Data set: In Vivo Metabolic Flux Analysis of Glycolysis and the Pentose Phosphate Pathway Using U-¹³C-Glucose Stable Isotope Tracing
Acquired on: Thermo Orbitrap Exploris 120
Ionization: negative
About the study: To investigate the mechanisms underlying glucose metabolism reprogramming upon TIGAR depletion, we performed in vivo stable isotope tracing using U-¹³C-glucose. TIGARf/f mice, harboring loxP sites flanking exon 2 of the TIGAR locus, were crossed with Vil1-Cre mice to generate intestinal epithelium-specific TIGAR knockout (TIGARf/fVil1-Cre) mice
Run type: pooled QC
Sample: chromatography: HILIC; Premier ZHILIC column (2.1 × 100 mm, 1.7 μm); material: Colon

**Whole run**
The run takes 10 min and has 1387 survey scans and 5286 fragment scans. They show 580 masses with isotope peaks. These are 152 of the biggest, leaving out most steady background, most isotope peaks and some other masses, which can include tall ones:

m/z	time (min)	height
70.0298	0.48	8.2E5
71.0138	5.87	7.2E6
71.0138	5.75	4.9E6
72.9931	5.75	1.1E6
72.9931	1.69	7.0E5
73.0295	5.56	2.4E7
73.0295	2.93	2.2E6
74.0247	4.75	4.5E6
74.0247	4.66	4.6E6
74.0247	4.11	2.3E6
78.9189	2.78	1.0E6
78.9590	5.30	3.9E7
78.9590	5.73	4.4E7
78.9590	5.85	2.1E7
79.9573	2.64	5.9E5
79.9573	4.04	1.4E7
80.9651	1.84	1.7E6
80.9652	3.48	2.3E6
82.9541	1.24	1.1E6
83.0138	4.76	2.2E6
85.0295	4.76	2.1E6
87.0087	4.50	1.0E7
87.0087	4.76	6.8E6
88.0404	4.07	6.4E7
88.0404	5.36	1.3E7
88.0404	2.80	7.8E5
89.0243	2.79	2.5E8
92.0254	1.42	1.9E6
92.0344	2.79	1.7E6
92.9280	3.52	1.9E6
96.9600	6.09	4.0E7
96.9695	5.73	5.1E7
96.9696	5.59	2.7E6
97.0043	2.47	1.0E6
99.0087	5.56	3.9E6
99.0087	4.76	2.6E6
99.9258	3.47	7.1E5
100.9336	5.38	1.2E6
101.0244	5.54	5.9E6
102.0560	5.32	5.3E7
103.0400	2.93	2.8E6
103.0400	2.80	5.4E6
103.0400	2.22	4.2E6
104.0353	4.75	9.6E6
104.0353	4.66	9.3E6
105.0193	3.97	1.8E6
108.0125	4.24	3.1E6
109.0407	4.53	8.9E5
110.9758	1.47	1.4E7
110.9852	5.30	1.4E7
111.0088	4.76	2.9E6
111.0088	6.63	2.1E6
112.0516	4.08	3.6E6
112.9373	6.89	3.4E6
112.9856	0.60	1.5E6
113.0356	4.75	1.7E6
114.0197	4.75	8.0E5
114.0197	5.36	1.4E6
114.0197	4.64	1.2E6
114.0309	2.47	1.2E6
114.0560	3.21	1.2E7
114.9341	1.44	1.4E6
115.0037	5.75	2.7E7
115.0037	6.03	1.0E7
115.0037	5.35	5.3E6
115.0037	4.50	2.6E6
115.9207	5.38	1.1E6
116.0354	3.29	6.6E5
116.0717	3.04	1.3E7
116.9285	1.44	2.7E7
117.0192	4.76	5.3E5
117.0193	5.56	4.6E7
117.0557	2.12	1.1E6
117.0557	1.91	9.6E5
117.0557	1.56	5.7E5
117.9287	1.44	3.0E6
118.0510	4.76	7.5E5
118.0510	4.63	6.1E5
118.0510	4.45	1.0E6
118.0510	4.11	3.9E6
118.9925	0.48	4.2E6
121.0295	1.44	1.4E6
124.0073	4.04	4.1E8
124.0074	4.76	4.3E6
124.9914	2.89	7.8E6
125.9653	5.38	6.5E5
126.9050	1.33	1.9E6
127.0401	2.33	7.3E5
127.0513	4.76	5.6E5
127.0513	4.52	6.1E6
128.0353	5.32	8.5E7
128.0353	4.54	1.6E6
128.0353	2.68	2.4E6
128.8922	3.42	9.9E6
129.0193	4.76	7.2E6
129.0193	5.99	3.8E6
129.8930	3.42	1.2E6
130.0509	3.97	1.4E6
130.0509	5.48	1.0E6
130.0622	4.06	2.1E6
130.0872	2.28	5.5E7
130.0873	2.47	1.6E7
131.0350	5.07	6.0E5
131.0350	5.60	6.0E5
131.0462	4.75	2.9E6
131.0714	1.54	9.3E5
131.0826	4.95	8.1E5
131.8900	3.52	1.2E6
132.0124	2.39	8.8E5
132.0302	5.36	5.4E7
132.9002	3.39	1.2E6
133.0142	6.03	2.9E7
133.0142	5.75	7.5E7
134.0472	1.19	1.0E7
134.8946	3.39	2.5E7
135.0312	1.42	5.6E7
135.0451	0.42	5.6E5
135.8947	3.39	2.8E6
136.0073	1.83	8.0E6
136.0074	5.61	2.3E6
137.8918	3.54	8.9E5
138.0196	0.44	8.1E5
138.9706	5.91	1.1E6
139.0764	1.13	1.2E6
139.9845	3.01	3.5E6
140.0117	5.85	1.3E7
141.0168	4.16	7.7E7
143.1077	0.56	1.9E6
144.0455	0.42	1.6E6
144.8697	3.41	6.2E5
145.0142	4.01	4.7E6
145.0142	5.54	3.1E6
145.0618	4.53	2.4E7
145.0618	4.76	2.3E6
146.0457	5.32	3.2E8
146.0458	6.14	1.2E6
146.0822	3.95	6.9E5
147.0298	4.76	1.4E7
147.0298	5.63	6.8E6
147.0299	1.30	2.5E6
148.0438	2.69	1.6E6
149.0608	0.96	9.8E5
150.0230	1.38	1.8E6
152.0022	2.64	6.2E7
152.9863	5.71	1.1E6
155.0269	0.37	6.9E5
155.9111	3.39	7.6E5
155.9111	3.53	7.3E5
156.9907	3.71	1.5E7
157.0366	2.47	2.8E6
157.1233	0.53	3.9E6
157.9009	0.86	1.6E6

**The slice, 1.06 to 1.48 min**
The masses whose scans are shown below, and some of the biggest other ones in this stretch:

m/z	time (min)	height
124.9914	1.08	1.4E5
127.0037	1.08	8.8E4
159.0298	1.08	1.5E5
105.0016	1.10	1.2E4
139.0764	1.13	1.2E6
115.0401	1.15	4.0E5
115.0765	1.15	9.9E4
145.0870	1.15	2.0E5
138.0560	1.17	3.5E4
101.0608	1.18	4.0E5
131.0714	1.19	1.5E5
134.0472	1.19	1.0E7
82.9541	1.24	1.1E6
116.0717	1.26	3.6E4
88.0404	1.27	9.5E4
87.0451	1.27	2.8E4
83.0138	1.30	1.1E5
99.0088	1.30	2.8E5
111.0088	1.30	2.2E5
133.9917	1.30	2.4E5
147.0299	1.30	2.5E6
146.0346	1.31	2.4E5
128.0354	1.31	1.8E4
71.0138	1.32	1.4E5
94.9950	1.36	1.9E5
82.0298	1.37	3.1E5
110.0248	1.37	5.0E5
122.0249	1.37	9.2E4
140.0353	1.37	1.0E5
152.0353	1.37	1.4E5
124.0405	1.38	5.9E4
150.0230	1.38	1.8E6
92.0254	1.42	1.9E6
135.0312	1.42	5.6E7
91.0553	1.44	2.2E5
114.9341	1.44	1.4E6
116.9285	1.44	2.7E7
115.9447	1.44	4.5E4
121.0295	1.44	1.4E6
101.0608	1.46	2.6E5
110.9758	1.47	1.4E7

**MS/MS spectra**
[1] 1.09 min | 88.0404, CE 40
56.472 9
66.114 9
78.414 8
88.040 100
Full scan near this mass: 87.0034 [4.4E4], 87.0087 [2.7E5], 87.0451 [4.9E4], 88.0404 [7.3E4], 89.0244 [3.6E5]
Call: Ion formula C3H6NO2-; adduct and structure open. A better scan would help confirm this.

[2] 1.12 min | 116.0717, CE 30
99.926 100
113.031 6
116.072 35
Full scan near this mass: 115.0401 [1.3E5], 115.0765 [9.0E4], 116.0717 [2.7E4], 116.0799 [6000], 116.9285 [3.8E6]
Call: Ion formula C5H10NO2-; adduct and structure open. A better scan would help confirm this. Some main peaks are unassigned, so the spectrum may be mixed. The spectrum may be mixed.

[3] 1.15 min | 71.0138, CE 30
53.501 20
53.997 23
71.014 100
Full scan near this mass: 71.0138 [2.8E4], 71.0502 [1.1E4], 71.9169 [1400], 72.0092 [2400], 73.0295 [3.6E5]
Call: Best ion formula, uncertain: C3H3O2-. Possibly formed in the source.

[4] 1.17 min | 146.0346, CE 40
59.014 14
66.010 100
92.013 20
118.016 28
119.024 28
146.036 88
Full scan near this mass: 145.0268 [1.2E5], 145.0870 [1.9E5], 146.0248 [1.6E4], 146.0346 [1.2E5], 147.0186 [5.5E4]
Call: Losses from the precursor: HCN to 119.024. Best ion formula, uncertain: C7H4N3O-.

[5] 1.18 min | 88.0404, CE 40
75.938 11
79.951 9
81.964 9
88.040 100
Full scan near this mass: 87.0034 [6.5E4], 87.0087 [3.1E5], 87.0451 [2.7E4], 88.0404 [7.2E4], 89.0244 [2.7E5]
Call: Best ion formula, uncertain: C3H6NO2-.

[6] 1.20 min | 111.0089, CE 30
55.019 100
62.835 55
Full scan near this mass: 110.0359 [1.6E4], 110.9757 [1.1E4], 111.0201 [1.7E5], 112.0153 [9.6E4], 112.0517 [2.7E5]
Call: Likely formula C5H4O3 ([M-H]-, ion C5H3O3-). A better scan would help confirm this. The spectrum may be mixed.
Candidates for C5H4O3 [M-H]-, with the chance of each:
- 12% 3-hydroxy-2H-pyran-2-one, O=c1occcc1O
- 5% 2-hydroxyfuran-3-carbaldehyde, O=Cc1ccoc1O
- 5% 5-hydroxyfuran-2-carbaldehyde, O=Cc1ccc(O)o1
- 4% 3-hydroxyfuran-2-carbaldehyde, O=Cc1occc1O
- 3% 5-hydroxycyclopent-3-ene-1,2-dione, O=C1C=CC(O)C1=O (in silico)
- 71% none of these

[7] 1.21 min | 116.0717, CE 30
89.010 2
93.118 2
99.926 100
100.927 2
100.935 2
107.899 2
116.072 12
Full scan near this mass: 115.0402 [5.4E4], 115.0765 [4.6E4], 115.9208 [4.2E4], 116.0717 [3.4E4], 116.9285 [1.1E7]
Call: Best ion formula, uncertain: C5H10NO2-. Some main peaks are unassigned, so the spectrum may be mixed. The spectrum may be mixed.

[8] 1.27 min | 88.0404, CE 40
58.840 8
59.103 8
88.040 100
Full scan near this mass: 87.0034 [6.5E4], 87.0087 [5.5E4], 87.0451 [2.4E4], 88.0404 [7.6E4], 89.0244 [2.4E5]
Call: Best ion formula, uncertain: C3H6NO2-. A better scan would help confirm this.

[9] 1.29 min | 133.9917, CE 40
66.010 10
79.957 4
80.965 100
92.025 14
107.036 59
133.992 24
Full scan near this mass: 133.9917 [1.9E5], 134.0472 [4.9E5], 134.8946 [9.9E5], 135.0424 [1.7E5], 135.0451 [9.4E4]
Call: Best ion formula, uncertain: C3H4NO3S-. This ion alone may not settle the call. The spectrum may be mixed.

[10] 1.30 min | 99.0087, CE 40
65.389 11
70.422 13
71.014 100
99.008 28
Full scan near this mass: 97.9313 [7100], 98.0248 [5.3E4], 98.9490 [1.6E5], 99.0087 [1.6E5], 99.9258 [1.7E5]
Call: Losses from the precursor: CO to 71.014. Likely formula C4H4O3 ([M-H]-, ion C4H3O3-). A better scan would help confirm this. The spectrum may be mixed.

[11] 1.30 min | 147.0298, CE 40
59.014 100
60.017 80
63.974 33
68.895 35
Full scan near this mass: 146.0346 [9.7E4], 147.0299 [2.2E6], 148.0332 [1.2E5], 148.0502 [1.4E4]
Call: Ion formula C5H7O5-; adduct and structure open. Some main peaks are unassigned, so the spectrum may be mixed.

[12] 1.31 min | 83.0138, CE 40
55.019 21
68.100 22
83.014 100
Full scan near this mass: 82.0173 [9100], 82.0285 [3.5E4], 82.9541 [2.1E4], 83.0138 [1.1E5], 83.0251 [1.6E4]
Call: Losses from the precursor: CO to 55.019. Ion formula C4H3O2-; adduct and structure open. Possibly formed in the source.

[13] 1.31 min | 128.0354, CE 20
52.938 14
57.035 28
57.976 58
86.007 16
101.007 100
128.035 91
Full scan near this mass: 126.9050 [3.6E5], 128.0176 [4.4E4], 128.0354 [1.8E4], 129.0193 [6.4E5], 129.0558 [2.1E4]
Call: Ion formula C5H6NO3-; adduct and structure open. A better scan would help confirm this. The spectrum may be mixed.

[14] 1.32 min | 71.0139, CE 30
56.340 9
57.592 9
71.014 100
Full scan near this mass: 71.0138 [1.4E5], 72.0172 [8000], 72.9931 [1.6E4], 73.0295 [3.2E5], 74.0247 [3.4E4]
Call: Ion formula C3H3O2-; adduct and structure open. This ion alone may not settle the call.

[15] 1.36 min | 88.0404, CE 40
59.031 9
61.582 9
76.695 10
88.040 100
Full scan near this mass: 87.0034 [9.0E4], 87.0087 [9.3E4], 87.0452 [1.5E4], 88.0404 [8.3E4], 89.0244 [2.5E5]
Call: Best ion formula, uncertain: C3H6NO2-. A better scan would help confirm this.

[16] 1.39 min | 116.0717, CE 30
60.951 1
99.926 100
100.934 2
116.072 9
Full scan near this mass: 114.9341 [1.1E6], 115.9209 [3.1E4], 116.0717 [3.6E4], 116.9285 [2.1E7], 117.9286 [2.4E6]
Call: Best ion formula, uncertain: C5H10NO2-. Some main peaks are unassigned, so the spectrum may be mixed. The spectrum may be mixed.

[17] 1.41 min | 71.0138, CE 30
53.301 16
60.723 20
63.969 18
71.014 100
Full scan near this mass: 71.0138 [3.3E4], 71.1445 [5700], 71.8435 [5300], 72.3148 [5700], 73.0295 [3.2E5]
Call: Best ion formula, uncertain: C3H3O2-. This ion alone may not settle the call.

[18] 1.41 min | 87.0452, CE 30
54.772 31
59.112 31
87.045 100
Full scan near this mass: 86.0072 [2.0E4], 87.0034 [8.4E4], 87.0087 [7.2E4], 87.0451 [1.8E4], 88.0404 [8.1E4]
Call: Best ion formula, uncertain: C4H7O2-. Possibly formed in the source. The spectrum may be mixed.

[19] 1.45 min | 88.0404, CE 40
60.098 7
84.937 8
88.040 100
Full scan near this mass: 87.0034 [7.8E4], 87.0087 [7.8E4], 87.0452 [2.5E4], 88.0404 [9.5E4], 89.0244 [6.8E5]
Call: Ion formula C3H6NO2-; adduct and structure open. A better scan would help confirm this.

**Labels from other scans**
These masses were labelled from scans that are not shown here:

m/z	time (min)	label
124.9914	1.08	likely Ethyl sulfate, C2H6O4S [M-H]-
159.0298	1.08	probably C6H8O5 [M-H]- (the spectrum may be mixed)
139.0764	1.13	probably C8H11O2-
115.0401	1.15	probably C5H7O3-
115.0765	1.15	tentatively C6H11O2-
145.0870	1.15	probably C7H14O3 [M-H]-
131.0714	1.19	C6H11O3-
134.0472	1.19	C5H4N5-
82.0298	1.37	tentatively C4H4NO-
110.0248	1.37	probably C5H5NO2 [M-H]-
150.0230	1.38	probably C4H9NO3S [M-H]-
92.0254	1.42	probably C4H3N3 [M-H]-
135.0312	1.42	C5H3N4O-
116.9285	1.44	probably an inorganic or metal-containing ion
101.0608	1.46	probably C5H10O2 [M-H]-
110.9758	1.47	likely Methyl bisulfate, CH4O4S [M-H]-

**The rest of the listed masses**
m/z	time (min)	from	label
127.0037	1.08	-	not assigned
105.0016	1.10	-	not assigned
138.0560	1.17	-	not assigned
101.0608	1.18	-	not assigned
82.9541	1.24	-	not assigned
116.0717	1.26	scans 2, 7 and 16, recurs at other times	probably C5H10NO2- (the spectrum may be mixed) (perhaps background, or a peak's tail)
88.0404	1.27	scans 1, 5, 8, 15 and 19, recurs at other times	probably C3H6NO2- (perhaps background, or a peak's tail)
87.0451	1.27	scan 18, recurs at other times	tentatively C4H7O2- (the spectrum may be mixed) (perhaps background, or a peak's tail)
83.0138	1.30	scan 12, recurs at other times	probably C4H3O2- (perhaps background, or a peak's tail)
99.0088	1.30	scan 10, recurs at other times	probably C4H4O3 [M-H]- (the spectrum may be mixed) (perhaps background, or a peak's tail)
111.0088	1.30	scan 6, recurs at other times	probably C5H4O3 [M-H]- (the spectrum may be mixed) (perhaps background, or a peak's tail)
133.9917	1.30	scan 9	tentatively C3H4NO3S- (the spectrum may be mixed)
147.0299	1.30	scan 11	probably C5H7O5- (the spectrum may be mixed)
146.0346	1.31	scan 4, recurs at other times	tentatively C7H4N3O- (perhaps background, or a peak's tail)
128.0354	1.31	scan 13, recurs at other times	probably C5H6NO3- (the spectrum may be mixed) (perhaps background, or a peak's tail)
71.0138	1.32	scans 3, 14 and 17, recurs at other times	tentatively C3H3O2- (perhaps background, or a peak's tail)
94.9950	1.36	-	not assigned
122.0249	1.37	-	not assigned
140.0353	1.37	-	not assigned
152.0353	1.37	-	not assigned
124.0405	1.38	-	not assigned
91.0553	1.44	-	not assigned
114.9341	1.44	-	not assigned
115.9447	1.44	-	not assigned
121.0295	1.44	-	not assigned